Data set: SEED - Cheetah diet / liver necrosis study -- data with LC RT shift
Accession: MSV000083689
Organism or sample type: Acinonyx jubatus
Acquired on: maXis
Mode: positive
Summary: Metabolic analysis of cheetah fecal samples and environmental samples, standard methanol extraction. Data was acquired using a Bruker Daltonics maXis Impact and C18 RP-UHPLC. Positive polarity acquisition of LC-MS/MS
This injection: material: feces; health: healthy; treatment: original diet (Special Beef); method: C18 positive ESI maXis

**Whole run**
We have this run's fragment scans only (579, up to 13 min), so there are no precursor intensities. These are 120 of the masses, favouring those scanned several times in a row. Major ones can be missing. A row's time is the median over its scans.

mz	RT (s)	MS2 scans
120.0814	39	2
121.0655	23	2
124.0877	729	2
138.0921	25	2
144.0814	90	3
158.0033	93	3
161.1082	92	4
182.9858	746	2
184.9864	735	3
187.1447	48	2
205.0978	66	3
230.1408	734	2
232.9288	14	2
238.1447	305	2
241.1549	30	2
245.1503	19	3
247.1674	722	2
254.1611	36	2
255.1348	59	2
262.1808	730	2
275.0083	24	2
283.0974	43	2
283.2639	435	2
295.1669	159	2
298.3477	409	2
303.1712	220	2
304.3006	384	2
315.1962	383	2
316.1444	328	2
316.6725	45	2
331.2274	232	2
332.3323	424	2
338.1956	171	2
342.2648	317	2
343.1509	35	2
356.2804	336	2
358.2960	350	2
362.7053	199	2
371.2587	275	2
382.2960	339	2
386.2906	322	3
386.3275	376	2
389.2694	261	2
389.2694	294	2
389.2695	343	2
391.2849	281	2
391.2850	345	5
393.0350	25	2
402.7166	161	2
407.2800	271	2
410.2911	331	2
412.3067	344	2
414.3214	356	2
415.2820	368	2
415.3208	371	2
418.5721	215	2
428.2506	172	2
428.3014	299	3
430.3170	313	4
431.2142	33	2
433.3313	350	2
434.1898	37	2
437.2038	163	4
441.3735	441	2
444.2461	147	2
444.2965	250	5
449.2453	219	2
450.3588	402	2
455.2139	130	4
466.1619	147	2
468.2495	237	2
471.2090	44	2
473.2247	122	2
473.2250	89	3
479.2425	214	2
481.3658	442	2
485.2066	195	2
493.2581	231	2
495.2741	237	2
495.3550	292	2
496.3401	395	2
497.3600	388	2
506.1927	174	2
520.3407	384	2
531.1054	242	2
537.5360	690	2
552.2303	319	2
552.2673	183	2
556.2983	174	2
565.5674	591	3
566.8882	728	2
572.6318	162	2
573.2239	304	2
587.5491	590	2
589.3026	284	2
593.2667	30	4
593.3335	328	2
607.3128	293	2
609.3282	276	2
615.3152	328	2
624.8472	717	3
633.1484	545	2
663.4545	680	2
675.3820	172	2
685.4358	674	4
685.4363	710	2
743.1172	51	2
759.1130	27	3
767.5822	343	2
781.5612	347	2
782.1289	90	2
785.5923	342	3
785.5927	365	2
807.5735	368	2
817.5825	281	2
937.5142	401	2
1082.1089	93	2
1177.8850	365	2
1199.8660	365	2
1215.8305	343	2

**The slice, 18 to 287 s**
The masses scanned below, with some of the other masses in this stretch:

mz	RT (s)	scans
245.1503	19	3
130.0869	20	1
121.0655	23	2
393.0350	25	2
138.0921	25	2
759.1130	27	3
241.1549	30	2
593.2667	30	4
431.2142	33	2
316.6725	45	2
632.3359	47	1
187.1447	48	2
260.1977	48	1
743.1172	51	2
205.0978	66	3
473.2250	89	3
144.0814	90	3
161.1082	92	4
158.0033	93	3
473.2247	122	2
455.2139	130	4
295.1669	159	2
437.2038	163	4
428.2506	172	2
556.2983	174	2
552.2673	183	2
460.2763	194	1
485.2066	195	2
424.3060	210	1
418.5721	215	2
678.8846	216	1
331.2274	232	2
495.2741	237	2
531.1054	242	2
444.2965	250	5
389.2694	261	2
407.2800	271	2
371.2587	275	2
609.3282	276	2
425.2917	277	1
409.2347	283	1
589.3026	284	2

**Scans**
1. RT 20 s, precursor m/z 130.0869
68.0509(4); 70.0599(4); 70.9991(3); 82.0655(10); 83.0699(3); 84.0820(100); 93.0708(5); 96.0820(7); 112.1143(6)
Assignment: Likely formula C6H11NO2 ([M+H]+, ion C6H12NO2+). Class: Carboxylic acids and derivatives.
Fragment ions: 84.0820 C5H10N+ | 82.0655 C5H8N+

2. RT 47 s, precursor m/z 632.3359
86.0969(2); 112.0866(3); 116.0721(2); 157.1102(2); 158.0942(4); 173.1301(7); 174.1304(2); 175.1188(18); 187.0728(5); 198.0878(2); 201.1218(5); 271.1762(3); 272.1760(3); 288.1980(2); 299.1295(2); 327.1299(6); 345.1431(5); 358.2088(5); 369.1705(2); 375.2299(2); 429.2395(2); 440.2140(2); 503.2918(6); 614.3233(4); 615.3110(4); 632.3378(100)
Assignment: Likely formula C25H45N9O10 ([M+H]+, ion C25H46N9O10+). Class: Polypeptides.
Fragment ions: 632.3378 C25H46N9O10+ (precursor) | 615.3110 C25H43N8O10+ | 288.1980 C18H26NO2+ | 272.1760 C16H22N3O+ | 198.0878 C8H12N3O3+ | 175.1188 C6H15N4O2+ | 173.1301 C8H17N2O2+ | 116.0721 C5H10NO2+ | 112.0866 C5H10N3+ | 86.0969 C5H12N+

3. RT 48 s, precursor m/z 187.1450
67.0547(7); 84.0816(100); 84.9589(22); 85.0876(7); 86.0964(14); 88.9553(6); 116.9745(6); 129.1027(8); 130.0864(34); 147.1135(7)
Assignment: Ion formula C9H19N2O2+; adduct and structure open.
Fragment ions: 147.1135 C6H15N2O2+ | 130.0864 C6H12NO2+ | 129.1027 C6H13N2O+ | 86.0964 C5H12N+ | 84.0816 C5H10N+ | 67.0547 C5H7+

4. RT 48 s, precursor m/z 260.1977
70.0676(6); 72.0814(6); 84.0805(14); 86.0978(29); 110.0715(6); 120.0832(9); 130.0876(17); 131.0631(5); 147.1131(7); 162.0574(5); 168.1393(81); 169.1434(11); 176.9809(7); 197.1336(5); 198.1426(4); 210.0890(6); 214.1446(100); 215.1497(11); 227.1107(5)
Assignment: Ranked ion formulas (unconfirmed): C12H26N3O3+ 0.35. By mass alone: 147.1131 C6H15N2O2+, 130.0876 C6H12NO2+, 86.0978 C5H12N+, 84.0805 C5H10N+, 72.0814 C4H10N+.

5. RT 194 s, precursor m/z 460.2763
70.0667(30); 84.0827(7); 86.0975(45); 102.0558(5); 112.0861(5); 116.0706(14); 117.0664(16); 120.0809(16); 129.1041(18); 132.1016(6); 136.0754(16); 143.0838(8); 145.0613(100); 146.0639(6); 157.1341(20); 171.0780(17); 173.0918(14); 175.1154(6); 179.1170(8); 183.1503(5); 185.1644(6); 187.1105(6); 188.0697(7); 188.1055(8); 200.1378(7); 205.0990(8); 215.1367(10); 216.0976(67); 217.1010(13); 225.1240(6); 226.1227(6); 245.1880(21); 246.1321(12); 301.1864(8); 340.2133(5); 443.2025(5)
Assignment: By mass alone: 145.0613 C5H9N2O3+, 120.0809 C8H10N+, 116.0706 C5H10NO2+, 102.0558 C4H8NO2+, 86.0975 C5H12N+.

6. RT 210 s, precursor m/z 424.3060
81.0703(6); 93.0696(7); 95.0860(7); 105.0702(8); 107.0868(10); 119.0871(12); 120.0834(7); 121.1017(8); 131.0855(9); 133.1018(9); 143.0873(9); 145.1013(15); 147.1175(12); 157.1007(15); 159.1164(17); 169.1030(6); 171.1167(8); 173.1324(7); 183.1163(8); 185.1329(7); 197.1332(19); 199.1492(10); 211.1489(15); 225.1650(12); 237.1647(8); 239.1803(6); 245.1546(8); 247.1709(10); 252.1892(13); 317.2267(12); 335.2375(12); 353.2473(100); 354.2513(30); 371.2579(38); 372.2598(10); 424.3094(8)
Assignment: Ion formula C24H42NO5+; adduct and structure open. Class: Steroids and steroid derivatives.
Fragment ions: 424.3094 C24H42NO5+ (precursor) | 371.2579 C24H35O3+ | 353.2473 C24H33O2+ | 335.2375 C24H31O+ | 247.1709 C16H23O2+ | 225.1650 C17H21+ | 211.1489 C16H19+ | 199.1492 C15H19+ | 197.1332 C15H17+ | 185.1329 C14H17+ | 173.1324 C13H17+ | 171.1167 C13H15+ | 169.1030 C13H13+ | 147.1175 C11H15+ | 145.1013 C11H13+ | 133.1018 C10H13+ | 131.0855 C10H11+ | 121.1017 C9H13+ | 119.0871 C9H11+ | 107.0868 C8H11+ | 105.0702 C8H9+ | 95.0860 C7H11+ | 93.0696 C7H9+ | 81.0703 C6H9+

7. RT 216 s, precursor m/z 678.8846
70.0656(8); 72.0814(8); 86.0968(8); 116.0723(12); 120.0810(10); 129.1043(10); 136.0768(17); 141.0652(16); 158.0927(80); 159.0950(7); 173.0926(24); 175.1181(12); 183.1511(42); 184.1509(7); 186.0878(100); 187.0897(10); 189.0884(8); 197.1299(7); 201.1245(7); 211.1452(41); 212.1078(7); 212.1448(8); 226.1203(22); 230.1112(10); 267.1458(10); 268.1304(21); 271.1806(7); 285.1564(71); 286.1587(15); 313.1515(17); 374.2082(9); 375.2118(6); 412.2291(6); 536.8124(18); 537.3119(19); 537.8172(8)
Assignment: By mass alone: 173.0926 C7H13N2O3+, 158.0927 C6H12N3O2+, 136.0768 C8H10NO+, 120.0810 C8H10N+, 86.0968 C5H12N+, 72.0814 C4H10N+, 70.0656 C4H8N+.

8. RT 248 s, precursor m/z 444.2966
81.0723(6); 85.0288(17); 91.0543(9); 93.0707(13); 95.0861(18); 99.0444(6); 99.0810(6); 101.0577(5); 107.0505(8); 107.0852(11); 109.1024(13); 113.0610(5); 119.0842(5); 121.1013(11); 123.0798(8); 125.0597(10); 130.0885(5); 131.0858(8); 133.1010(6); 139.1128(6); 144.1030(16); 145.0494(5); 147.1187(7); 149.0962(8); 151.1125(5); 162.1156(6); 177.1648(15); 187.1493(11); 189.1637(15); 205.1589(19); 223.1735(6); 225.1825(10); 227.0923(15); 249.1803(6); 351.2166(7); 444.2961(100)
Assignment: Best ion formula, uncertain: C23H42NO7+. A better scan would help confirm this.
Fragment ions: 444.2961 C23H42NO7+ (precursor) | 351.2166 C20H31O5+ | 227.0923 C11H15O5+ | 205.1589 C14H21O+ | 189.1637 C14H21+ | 187.1493 C14H19+ | 177.1648 C13H21+ | 151.1125 C10H15O+ | 149.0962 C10H13O+ | 145.0494 C6H9O4+ | 144.1030 C7H14NO2+ | 139.1128 C9H15O+ | 133.1010 C10H13+ | 131.0858 C10H11+ | 125.0597 C7H9O2+ | 121.1013 C9H13+ | 113.0610 C6H9O2+ | 109.1024 C8H13+ | 107.0852 C8H11+ | 107.0505 C7H7O+ | 99.0810 C6H11O+ | 99.0444 C5H7O2+ | 95.0861 C7H11+ | 93.0707 C7H9+ | 91.0543 C7H7+ | 85.0288 C4H5O2+

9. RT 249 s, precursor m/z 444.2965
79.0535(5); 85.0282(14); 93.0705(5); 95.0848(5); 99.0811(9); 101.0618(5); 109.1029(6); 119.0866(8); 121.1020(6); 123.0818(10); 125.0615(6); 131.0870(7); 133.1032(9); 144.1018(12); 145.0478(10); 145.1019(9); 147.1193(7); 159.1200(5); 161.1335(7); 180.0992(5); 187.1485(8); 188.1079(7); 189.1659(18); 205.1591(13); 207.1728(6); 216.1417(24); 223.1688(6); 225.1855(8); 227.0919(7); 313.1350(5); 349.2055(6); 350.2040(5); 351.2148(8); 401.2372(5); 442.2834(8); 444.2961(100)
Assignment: Best ion formula, uncertain: C23H42NO7+. A better scan would help confirm this.
Fragment ions: 444.2961 C23H42NO7+ (precursor) | 227.0919 C11H15O5+ | 225.1855 C14H25O2+ | 223.1688 C14H23O2+ | 205.1591 C14H21O+ | 189.1659 C14H21+ | 188.1079 C12H14NO+ | 187.1485 C14H19+ | 161.1335 C12H17+ | 145.1019 C11H13+ | 144.1018 C7H14NO2+ | 131.0870 C10H11+ | 123.0818 C8H11O+ | 121.1020 C9H13+ | 119.0866 C9H11+ | 99.0811 C6H11O+ | 93.0705 C7H9+ | 85.0282 C4H5O2+

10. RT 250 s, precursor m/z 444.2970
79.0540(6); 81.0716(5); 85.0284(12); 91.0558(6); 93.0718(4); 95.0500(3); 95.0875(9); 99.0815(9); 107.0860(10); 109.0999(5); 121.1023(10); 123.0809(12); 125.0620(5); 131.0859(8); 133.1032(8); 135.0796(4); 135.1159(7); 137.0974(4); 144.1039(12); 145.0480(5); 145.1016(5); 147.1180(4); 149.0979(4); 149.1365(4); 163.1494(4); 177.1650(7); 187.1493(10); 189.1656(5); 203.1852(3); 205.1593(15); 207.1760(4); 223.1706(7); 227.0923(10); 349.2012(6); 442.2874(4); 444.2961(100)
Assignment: Best ion formula, uncertain: C23H42NO7+.
Fragment ions: 444.2961 C23H42NO7+ (precursor) | 349.2012 C20H29O5+ | 227.0923 C11H15O5+ | 223.1706 C14H23O2+ | 207.1760 C14H23O+ | 205.1593 C14H21O+ | 189.1656 C14H21+ | 187.1493 C14H19+ | 177.1650 C13H21+ | 163.1494 C12H19+ | 147.1180 C11H15+ | 145.1016 C11H13+ | 137.0974 C9H13O+ | 131.0859 C10H11+ | 123.0809 C8H11O+ | 121.1023 C9H13+ | 107.0860 C8H11+ | 99.0815 C6H11O+ | 95.0500 C6H7O+ | 85.0284 C4H5O2+ | 79.0540 C6H7+

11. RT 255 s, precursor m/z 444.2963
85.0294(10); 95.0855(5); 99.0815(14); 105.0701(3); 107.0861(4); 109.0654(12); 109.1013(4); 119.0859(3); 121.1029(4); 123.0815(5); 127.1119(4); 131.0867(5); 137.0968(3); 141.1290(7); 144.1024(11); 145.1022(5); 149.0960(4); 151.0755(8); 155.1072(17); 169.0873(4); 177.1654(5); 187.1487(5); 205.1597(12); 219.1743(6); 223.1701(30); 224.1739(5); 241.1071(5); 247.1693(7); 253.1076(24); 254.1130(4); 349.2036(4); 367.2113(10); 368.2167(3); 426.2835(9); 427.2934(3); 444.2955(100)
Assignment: Best ion formula, uncertain: C23H42NO7+.
Fragment ions: 444.2955 C23H42NO7+ (precursor) | 427.2934 C23H41NO6+• | 367.2113 C20H31O6+ | 349.2036 C20H29O5+ | 241.1071 C12H17O5+ | 223.1701 C14H23O2+ | 219.1743 C15H23O+ | 205.1597 C14H21O+ | 187.1487 C14H19+ | 177.1654 C13H21+ | 169.0873 C9H13O3+ | 155.1072 C9H15O2+ | 151.0755 C9H11O2+ | 149.0960 C10H13O+ | 145.1022 C11H13+ | 144.1024 C7H14NO2+ | 141.1290 C9H17O+ | 137.0968 C9H13O+ | 131.0867 C10H11+ | 127.1119 C8H15O+ | 123.0815 C8H11O+ | 119.0859 C9H11+ | 109.1013 C8H13+ | 109.0654 C7H9O+ | 107.0861 C8H11+ | 105.0701 C8H9+ | 99.0815 C6H11O+ | 95.0855 C7H11+ | 85.0294 C4H5O2+

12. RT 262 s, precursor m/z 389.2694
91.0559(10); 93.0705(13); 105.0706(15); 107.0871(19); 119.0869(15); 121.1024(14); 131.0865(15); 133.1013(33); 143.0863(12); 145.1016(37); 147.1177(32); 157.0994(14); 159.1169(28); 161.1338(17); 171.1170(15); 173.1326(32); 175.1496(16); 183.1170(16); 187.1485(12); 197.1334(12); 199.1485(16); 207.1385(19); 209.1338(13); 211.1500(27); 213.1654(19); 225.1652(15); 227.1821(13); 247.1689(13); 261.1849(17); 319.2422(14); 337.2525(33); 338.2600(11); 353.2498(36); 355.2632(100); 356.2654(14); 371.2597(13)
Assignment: Ion formula C24H37O4+; adduct and structure open. Class: Steroids and steroid derivatives.
Fragment ions: 371.2597 C24H35O3+ | 353.2498 C24H33O2+ | 261.1849 C17H25O2+ | 247.1689 C16H23O2+ | 225.1652 C17H21+ | 213.1654 C16H21+ | 211.1500 C16H19+ | 209.1338 C16H17+ | 207.1385 C13H19O2+ | 199.1485 C15H19+ | 197.1334 C15H17+ | 187.1485 C14H19+ | 183.1170 C14H15+ | 175.1496 C13H19+ | 173.1326 C13H17+ | 171.1170 C13H15+ | 161.1338 C12H17+ | 159.1169 C12H15+ | 147.1177 C11H15+ | 145.1016 C11H13+ | 143.0863 C11H11+ | 133.1013 C10H13+ | 131.0865 C10H11+ | 121.1024 C9H13+ | 119.0869 C9H11+ | 105.0706 C8H9+ | 93.0705 C7H9+

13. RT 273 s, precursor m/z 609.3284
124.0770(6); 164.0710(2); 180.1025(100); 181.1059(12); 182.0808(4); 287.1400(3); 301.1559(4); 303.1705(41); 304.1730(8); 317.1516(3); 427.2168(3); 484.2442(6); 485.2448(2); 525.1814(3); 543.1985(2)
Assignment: Likely formula C33H44N4O7 ([M+H]+, ion C33H45N4O7+). Class: Tetrapyrroles and derivatives.
Fragment ions: 484.2442 C26H34N3O6+ | 303.1705 C17H23N2O3+ | 301.1559 C17H21N2O3+ | 180.1025 C10H14NO2+ | 124.0770 C7H10NO+

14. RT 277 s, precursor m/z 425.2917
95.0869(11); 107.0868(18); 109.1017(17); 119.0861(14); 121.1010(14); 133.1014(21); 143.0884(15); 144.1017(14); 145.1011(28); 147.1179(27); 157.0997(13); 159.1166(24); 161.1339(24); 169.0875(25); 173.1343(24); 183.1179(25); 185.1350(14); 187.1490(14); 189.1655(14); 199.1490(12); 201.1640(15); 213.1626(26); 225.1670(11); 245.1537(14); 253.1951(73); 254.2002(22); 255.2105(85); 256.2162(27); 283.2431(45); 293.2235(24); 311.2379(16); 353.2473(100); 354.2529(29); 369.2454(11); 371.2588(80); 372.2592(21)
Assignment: Likely formula C24H40O6 ([M+H]+, ion C24H41O6+). Class: Steroids and steroid derivatives.
Fragment ions: 371.2588 C24H35O3+ | 353.2473 C24H33O2+ | 311.2379 C22H31O+ | 283.2431 C21H31+ | 201.1640 C15H21+ | 199.1490 C15H19+ | 189.1655 C14H21+ | 187.1490 C14H19+ | 183.1179 C14H15+ | 173.1343 C13H17+ | 169.0875 C9H13O3+ | 161.1339 C12H17+ | 159.1166 C12H15+ | 147.1179 C11H15+ | 145.1011 C11H13+ | 133.1014 C10H13+ | 121.1010 C9H13+ | 119.0861 C9H11+ | 109.1017 C8H13+ | 107.0868 C8H11+ | 95.0869 C7H11+

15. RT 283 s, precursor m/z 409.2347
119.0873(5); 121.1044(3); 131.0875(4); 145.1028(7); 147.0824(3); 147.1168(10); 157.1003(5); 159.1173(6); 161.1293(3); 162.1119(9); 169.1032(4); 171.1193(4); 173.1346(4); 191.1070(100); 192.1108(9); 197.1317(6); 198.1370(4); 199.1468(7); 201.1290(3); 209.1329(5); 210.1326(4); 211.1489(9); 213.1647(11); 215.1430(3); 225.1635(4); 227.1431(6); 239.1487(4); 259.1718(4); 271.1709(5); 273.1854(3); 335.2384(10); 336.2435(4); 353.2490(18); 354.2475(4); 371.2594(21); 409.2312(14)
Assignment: Best ion formula, uncertain: C24H34NaO4+. This ion alone may not settle the call.
Fragment ions: 335.2384 C24H31O+ | 271.1709 C18H23O2+ | 259.1718 C17H23O2+ | 213.1647 C16H21+ | 211.1489 C16H19+ | 209.1329 C16H17+ | 191.1070 C12H15O2+ | 159.1173 C12H15+ | 147.1168 C11H15+ | 145.1028 C11H13+

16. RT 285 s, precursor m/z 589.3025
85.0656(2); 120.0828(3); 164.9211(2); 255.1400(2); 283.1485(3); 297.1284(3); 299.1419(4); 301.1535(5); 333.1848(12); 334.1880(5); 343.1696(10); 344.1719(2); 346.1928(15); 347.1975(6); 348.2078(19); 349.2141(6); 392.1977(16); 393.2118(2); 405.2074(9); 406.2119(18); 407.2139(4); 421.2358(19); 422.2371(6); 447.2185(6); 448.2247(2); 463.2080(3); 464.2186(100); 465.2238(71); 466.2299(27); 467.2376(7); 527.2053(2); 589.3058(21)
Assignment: Likely formula C33H40N4O6 ([M+H]+, ion C33H41N4O6+). Class: Tetrapyrroles and derivatives.
Fragment ions: 589.3058 C33H41N4O6+ (precursor) | 467.2376 C30H31N2O3+ | 464.2186 C26H30N3O5+ | 447.2185 C28H31O5+ | 421.2358 C22H33N2O6+ | 405.2074 C26H29O4+ | 392.1977 C23H26N3O3+ | 348.2078 C22H26N3O+ | 346.1928 C22H24N3O+ | 343.1696 C24H23O2+
Ranked candidates for C33H40N4O6 [M+H]+: CC=C1C(=CC2=NC(=Cc3[nH]c(CC4NC(=O)C(CC)=C4C)c(C)c3CCC(=O)O)C(CCC(=O)O)=C2C)NC(=O)C1C (in silico): 0.13 | other: 0.87

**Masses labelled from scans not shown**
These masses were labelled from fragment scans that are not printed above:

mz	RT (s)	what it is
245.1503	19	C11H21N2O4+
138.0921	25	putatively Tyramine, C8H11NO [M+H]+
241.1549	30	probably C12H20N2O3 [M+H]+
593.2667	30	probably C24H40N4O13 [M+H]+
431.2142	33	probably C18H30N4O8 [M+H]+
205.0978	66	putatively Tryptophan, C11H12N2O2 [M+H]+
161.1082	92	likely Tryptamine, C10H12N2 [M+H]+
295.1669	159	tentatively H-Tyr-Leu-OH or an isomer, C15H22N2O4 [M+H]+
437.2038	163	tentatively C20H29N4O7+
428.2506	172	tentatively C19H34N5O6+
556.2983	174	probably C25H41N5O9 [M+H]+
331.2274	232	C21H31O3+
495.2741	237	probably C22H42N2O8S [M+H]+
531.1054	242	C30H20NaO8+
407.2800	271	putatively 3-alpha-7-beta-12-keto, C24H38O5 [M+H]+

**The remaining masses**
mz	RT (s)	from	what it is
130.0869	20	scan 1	probably C6H11NO2 [M+H]+
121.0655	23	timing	probably [M+H-NH3]+ of the molecule that gives 138.0921 (putatively Tyramine)
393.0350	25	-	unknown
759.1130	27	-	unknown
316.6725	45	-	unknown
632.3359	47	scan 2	probably C25H45N9O10 [M+H]+
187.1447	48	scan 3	C9H19N2O2+
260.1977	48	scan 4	unknown
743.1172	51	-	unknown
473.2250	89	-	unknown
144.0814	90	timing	probably [M+H-NH3]+ of the molecule that gives 161.1082 (likely Tryptamine)
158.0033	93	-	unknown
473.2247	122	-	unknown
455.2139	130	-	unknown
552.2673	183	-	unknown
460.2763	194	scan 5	unknown
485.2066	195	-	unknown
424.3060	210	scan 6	C24H42NO5+
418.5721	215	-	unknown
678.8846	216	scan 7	unknown
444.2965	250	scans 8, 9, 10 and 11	tentatively C23H42NO7+
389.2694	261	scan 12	C24H37O4+
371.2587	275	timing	probably [M+H-2H2O]+ of the molecule that gives 407.2800 (putatively 3-alpha-7-beta-12-keto)
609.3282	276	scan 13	probably C33H44N4O7 [M+H]+
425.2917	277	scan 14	probably C24H40O6 [M+H]+
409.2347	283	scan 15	tentatively C24H34NaO4+
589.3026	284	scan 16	probably C33H40N4O6 [M+H]+

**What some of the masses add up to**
- At 25 s, 2 masses probably come from one molecule, putatively Tyramine (C8H11NO): 138.0921 [M+H]+ and 121.0655 [M+H-NH3]+.
- At 92 s, 2 masses probably come from one molecule, likely Tryptamine (C10H12N2): 161.1082 [M+H]+ and 144.0814 [M+H-NH3]+.
- At 271 s, 2 masses probably come from one molecule, putatively 3-alpha-7-beta-12-keto (C24H38O5): 407.2800 [M+H]+ and 371.2587 [M+H-2H2O]+.